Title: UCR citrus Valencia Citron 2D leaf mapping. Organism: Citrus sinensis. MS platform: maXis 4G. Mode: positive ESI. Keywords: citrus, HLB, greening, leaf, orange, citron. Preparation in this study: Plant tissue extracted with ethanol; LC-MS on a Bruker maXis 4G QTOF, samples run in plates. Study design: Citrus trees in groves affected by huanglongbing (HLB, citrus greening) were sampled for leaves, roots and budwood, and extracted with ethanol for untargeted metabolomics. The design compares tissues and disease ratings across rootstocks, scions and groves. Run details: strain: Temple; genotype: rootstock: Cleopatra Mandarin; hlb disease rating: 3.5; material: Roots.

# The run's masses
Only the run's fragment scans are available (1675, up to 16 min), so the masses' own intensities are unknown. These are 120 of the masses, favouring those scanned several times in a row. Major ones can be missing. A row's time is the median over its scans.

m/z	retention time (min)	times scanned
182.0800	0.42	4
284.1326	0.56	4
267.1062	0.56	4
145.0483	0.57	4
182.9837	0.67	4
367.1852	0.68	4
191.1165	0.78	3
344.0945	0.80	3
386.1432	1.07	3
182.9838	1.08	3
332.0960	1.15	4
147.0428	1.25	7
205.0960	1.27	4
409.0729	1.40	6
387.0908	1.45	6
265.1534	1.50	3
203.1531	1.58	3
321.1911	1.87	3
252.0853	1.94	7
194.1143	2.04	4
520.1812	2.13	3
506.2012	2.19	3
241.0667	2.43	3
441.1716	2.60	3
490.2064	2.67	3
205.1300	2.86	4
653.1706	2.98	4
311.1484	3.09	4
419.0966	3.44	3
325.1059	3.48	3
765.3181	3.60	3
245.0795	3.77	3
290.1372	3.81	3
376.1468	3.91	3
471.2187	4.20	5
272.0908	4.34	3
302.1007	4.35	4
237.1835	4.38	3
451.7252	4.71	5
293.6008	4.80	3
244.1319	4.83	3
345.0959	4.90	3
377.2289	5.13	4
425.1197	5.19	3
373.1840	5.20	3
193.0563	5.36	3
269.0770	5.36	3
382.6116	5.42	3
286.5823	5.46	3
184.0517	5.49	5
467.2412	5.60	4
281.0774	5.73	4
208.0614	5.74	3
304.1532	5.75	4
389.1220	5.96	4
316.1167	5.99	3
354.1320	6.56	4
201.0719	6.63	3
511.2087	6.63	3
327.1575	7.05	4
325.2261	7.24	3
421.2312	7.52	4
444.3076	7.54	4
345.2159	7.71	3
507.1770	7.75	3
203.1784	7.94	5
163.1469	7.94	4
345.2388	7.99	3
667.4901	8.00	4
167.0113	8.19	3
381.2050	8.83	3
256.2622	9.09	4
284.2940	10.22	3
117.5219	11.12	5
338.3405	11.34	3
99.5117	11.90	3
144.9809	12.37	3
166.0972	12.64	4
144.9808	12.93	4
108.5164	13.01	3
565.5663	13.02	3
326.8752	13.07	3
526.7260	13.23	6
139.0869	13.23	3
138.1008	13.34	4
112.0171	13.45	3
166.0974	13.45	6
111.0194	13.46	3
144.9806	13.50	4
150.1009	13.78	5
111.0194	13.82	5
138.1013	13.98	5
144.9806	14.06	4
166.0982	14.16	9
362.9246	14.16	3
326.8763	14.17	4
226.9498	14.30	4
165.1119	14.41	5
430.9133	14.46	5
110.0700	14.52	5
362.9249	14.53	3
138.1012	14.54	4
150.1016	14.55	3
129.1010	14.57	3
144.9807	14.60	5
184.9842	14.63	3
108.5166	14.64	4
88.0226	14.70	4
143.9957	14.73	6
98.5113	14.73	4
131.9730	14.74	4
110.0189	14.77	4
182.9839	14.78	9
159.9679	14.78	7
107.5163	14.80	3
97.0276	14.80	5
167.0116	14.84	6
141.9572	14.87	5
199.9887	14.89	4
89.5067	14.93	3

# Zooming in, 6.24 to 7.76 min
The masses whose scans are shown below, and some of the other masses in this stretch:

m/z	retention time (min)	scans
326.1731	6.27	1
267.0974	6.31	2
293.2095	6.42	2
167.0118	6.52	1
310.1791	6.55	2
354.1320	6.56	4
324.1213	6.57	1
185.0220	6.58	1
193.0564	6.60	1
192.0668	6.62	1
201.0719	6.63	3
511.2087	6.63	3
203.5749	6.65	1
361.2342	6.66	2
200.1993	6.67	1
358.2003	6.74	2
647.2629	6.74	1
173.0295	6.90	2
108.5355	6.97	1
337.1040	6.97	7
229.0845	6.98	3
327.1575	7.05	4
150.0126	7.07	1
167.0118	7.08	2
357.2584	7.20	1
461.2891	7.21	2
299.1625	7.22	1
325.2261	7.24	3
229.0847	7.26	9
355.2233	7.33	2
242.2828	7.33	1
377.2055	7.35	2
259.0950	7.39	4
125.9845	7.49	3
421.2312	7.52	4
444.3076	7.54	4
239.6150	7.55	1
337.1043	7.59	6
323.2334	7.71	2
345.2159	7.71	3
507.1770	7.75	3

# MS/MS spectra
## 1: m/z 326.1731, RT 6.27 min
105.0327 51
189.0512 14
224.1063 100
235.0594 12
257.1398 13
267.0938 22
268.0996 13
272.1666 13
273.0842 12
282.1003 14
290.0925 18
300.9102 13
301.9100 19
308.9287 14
Tentative composition C20H24NO3+. A better scan would help confirm this. Some main peaks are unassigned, so the spectrum may be mixed.

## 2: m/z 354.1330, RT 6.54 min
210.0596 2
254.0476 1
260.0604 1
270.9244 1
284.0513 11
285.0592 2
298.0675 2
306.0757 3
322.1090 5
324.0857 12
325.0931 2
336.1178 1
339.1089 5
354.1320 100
The ion is C20H20NO5+. Likely class: Quinolines and derivatives.
Peak formulas, by exact mass:
- 284.0513: C15H10NO5+ loss of C5H10
- 298.0675: C16H12NO5+ loss of C4H8
- 306.0757: C18H12NO4+
- 324.0857: C18H14NO5+ loss of C2H6
- 336.1178: C20H18NO4+ loss of H2O
- 354.1320: precursor

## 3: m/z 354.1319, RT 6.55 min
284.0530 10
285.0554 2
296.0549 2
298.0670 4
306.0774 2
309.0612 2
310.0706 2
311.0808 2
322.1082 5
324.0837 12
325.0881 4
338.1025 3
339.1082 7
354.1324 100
The ion is C20H20NO5+.
Peak formulas, by exact mass:
- 284.0530: C15H10NO5+ loss of C5H10
- 296.0549: C16H10NO5+ loss of C4H10
- 298.0670: C16H12NO5+ loss of C4H8
- 310.0706: C17H12NO5+ loss of C3H8
- 324.0837: C18H14NO5+ loss of C2H6
- 338.1025: C19H16NO5+ loss of CH4
- 354.1324: precursor

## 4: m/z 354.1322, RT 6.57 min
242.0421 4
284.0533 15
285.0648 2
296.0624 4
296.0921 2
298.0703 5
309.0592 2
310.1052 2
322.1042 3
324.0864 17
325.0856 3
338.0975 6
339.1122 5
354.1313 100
The ion is C20H20NO5+.
Peak formulas, by exact mass:
- 242.0421: C13H8NO4+ loss of C7H12O
- 284.0533: C15H10NO5+ loss of C5H10
- 296.0921: C17H14NO4+ loss of C3H6O
- 298.0703: C16H12NO5+ loss of C4H8
- 310.1052: C18H16NO4+ loss of C2H4O
- 322.1042: C19H16NO4+ loss of CH4O
- 324.0864: C18H14NO5+ loss of C2H6
- 338.0975: C19H16NO5+ loss of CH4
- 354.1313: precursor

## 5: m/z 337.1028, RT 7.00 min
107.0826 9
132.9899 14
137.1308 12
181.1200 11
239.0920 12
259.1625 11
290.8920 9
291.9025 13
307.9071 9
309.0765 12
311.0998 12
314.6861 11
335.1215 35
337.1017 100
Tentative composition C18H18NaO5+. Another ion of the same compound would help confirm this.

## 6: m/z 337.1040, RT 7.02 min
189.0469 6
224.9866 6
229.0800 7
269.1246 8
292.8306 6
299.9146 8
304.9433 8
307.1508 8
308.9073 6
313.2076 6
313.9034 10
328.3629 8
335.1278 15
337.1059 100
Tentative composition C20H17O5+. A better scan would help confirm this.

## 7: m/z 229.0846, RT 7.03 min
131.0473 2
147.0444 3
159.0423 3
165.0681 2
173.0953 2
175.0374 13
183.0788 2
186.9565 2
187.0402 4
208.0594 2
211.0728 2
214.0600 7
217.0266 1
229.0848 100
The ion is C14H13O3+.
Peak formulas, by exact mass:
- 131.0473: C9H7O+ loss of C5H6O2
- 147.0444: C9H7O2+ loss of C5H6O
- 159.0423: C10H7O2+ loss of C4H6O
- 165.0681: C13H9+ loss of CH2O2 + H2O
- 173.0953: C12H13O+ loss of C2O2
- 175.0374: C10H7O3+ loss of C4H6
- 183.0788: C13H11O+ loss of CH2O2
- 211.0728: C14H11O2+ loss of H2O
- 229.0848: precursor
Candidates for C14H12O3 [M+H]+, with the chance of each:
- 2-prop-1-en-2-yl-2,3-dihydrofuro[2,3-g]chromen-6-one, C=C(C)C1Cc2cc3oc(=O)ccc3cc2O1: 0.14
- angenomalin, C=C(C)C1Cc2c(ccc3ccc(=O)oc23)O1: 0.10
- not listed: 0.76

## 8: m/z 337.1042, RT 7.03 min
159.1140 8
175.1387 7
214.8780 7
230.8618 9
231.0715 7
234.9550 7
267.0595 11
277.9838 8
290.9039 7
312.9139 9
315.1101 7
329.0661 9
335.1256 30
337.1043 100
Tentative composition C20H17O5+. A better scan would help confirm this.

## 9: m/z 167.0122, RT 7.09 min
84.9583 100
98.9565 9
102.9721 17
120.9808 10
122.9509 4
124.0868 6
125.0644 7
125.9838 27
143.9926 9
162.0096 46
Reads as inorganic or metal-containing ion.

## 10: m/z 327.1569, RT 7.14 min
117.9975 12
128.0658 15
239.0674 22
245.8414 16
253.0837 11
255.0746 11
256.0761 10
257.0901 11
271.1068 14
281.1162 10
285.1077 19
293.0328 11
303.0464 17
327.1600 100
Tentative composition C20H23O4+. A better scan would help confirm this.

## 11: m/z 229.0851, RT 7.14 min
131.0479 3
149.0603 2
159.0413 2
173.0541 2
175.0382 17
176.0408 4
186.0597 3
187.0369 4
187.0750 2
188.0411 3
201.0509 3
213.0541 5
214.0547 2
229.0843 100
The ion is C14H13O3+. Likely class: Coumarins and derivatives.
Peak formulas, by exact mass:
- 131.0479: C9H7O+ loss of C5H6O2
- 175.0382: C10H7O3+ loss of C4H6
- 187.0369: C11H7O3+ loss of C3H6
- 187.0750: C12H11O2+ loss of C2H2O
- 213.0541: C13H9O3+ loss of CH4
- 229.0843: precursor
Candidates, with the chance of each:
- angenomalin, C=C(C)C1Cc2c(ccc3ccc(=O)oc23)O1 as [M+H]+: 0.14
- 2-prop-1-en-2-yl-2,3-dihydrofuro[2,3-g]chromen-6-one, C=C(C)C1Cc2cc3oc(=O)ccc3cc2O1 as [M+H]+: 0.07
- Marmesin, CC(C)(O)C1Cc2cc3ccc(=O)oc3cc2O1 as [M+H-H2O]+: 0.03
- not listed: 0.76

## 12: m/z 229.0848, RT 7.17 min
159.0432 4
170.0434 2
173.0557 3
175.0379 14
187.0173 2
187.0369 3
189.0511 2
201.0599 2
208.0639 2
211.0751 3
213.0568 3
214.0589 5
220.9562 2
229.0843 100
The ion is C14H13O3+.

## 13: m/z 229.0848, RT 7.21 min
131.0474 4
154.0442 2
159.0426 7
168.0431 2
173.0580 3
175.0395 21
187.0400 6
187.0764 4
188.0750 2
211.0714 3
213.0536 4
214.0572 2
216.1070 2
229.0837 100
The ion is C14H13O3+. A better scan would help confirm this.

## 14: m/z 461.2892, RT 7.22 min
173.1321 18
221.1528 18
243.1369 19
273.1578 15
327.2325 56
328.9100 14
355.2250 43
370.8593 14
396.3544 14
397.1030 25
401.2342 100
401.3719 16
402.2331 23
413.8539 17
The ion is C27H41O6+. A better scan would help confirm this.

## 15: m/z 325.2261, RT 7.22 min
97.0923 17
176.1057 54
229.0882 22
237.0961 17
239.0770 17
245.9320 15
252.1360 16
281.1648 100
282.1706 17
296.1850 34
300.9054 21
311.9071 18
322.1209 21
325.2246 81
Tentative composition C21H29N2O+. Some main peaks are unassigned, so the spectrum may be mixed.

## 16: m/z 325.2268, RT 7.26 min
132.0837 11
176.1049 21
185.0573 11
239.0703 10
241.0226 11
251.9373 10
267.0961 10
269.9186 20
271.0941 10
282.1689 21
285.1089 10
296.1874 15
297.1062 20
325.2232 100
Tentative composition C21H29N2O+. A better scan would help confirm this.

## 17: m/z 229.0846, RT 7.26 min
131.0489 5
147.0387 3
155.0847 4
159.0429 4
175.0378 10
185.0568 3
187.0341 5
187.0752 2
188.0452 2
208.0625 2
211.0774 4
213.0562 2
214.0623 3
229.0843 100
Ion C14H13O3+, likely [M+H]+ of C14H12O3; structure open.
Peak formulas, by exact mass:
- 131.0489: C9H7O+ loss of C5H6O2
- 155.0847: C12H11+ loss of C2H2O3
- 159.0429: C10H7O2+ loss of C4H6O
- 175.0378: C10H7O3+ loss of C4H6
- 185.0568: C12H9O2+ loss of C2H4O
- 187.0752: C12H11O2+ loss of C2H2O
- 229.0843: precursor
Candidates for C14H12O3 [M+H]+, with the chance of each:
- Seselin, CC1(C)C=Cc2c(ccc3ccc(=O)oc23)O1: 0.18
- Xanthyletin, CC1(C)C=Cc2cc3ccc(=O)oc3cc2O1: 0.11
- not listed: 0.71

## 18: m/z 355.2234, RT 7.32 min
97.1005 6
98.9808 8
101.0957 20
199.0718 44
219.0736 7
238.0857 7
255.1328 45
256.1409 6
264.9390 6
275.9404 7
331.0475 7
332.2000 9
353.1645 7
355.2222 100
Tentative composition C16H36O6P+.
Peak formulas, by exact mass:
- 97.1005: C7H13+
- 101.0957: C6H13O+
- 199.0718: C6H16O5P+ loss of C10H20O
- 255.1328: C10H24O5P+ loss of C6H12O
- 355.2222: precursor

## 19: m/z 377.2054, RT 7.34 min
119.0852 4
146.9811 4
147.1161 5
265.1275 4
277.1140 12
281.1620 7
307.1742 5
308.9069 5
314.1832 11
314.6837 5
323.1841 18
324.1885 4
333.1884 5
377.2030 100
By mass alone: 147.1161 C11H15+, 119.0852 C9H11+.

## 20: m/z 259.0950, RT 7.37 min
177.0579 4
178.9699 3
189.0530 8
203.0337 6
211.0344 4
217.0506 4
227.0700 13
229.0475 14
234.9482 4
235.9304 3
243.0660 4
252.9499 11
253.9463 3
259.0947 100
Tentative composition C15H15O4+.

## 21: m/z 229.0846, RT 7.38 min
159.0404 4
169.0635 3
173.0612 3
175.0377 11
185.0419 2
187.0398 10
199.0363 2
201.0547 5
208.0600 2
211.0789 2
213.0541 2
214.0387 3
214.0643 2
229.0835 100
Tentative composition C14H13O3+.

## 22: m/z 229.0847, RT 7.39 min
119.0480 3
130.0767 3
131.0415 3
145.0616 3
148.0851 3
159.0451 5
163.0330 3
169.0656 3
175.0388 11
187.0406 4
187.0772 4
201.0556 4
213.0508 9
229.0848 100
Tentative composition C14H13O3+.

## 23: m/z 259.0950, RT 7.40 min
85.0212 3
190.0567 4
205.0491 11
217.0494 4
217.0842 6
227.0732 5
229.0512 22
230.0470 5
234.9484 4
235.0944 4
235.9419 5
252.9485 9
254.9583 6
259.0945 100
The ion is C15H15O4+. A better scan would help confirm this.

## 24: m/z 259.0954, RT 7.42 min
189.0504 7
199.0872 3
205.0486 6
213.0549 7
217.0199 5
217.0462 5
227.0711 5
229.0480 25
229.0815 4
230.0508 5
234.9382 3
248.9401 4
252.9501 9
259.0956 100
The ion is C15H15O4+.

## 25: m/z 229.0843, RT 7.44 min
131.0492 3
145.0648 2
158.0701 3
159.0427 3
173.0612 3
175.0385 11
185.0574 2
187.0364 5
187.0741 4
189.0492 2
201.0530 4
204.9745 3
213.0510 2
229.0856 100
Tentative composition C14H13O3+. A better scan would help confirm this.

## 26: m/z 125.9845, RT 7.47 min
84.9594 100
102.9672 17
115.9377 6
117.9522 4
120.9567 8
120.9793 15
Reads as calcium adduct ion (CaC3H4NO2+).

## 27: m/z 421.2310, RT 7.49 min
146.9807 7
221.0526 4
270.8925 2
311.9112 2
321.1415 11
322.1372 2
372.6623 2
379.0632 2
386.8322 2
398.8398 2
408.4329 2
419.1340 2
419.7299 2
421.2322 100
[M+Na]+ of C18H39O7P; best candidate, uncertain: Tri(butoxyethyl)phosphate, CCCCOCCOP(=O)(OCCOCCCC)OCCOCCCC.

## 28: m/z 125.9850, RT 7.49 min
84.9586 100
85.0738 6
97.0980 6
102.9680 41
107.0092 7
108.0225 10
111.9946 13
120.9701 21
Reads as calcium adduct ion (CaC3H4NO2+). A better scan would help confirm this.

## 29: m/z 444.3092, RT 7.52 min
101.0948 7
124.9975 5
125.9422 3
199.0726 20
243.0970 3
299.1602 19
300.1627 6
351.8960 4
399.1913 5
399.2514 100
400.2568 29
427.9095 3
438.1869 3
Formula candidates: C27H42NO4+ 0.37. Mass differences fit C2H7N to 399.2514.

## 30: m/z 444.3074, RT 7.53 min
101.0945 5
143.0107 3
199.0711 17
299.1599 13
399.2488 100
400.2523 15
Formula candidates: C22H42N3O6+ 0.11. Mass differences fit C2H7N to 399.2488.

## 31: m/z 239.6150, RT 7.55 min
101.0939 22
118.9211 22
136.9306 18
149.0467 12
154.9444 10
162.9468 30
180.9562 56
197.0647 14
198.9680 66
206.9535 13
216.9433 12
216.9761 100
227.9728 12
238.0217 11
Reads as inorganic or metal-containing ion.

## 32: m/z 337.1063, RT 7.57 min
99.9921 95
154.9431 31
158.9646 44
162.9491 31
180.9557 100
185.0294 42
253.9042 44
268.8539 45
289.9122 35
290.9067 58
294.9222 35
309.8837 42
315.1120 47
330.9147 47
Tentative composition C18H18NaO5+. Another ion of the same compound would help confirm this.

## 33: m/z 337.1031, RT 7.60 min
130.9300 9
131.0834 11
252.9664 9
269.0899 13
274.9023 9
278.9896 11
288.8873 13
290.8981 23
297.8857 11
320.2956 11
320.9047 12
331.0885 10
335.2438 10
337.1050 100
Tentative composition C18H18NaO5+. Another ion of the same compound would help confirm this.

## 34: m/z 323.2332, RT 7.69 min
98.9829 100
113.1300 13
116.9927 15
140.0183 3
Ion C16H36O4P+, likely [M+H]+ of C16H35O4P; structure open. Likely class: Organic phosphoric acids and derivatives. A better scan would help confirm this.
Peak formulas, by exact mass:
- 98.9829: H4O4P+
Candidates for C16H35O4P [M+H]+, with the chance of each:
- Bis(2-ethylhexyl) phosphate, CCCCC(CC)COP(=O)(O)OCC(CC)CCCC: 0.27
- not listed: 0.73

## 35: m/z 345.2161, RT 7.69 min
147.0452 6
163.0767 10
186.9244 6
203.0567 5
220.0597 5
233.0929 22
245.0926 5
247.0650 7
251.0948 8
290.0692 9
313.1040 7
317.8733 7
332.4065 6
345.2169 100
Elutes with scan 34, and together they fit one molecule, C16H35O4P, as [M+H]+ there and [M+Na]+ here. So this ion is probably C16H35NaO4P+.

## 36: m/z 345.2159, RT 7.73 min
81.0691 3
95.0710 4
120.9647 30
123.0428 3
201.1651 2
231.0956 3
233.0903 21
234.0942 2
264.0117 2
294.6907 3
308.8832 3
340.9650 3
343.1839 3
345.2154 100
Comes out with scan 34, and together they fit one molecule, C16H35O4P, as [M+H]+ there and [M+Na]+ here. So this ion is probably C16H35NaO4P+.

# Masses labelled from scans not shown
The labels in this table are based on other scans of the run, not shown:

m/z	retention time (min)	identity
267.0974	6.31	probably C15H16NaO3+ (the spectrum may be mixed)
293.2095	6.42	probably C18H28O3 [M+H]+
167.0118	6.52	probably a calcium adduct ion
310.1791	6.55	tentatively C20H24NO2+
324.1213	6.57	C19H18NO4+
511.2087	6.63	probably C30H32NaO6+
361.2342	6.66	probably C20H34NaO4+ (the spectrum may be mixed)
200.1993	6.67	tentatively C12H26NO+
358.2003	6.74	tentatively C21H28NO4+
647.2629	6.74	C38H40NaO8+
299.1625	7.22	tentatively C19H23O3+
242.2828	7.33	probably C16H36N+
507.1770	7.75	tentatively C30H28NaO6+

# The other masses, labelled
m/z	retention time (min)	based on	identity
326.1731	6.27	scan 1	tentatively C20H24NO3+ (the spectrum may be mixed)
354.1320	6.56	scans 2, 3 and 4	C20H20NO5+
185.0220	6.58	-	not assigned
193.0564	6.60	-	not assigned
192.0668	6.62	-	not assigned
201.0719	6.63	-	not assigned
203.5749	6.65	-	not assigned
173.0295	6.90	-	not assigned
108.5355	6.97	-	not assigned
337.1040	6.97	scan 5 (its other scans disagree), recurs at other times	tentatively C18H18NaO5+ (perhaps background, or a peak's tail)
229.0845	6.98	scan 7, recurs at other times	C14H13O3+ (perhaps background, or a peak's tail)
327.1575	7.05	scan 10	tentatively C20H23O4+
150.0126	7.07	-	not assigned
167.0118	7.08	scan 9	probably an inorganic or metal-containing ion
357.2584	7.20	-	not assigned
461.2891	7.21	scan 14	probably C27H41O6+
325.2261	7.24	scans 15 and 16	tentatively C21H29N2O+ (the spectrum may be mixed)
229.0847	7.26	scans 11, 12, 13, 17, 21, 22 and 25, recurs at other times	probably C14H12O3 [M+H]+ (perhaps background, or a peak's tail)
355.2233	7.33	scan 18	tentatively C16H36O6P+
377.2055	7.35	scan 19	not assigned
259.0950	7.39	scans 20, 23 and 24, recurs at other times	tentatively C15H15O4+ (perhaps background, or a peak's tail)
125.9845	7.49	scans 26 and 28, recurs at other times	probably a calcium adduct ion (perhaps background, or a peak's tail)
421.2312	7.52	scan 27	tentatively Tri(butoxyethyl)phosphate, C18H39O7P [M+Na]+, usually a lab contaminant
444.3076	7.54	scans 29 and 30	not assigned
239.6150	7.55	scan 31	probably an inorganic or metal-containing ion
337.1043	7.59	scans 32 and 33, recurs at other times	tentatively C18H18NaO5+ (perhaps background, or a peak's tail)
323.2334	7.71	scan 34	probably C16H35O4P [M+H]+
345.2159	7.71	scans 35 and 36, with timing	probably [M+Na]+ of the molecule that gives 323.2334 (C16H35O4P)

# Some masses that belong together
- At 7.71 min, 2 masses probably come from one molecule, C16H35O4P: 323.2334 [M+H]+ and 345.2159 [M+Na]+.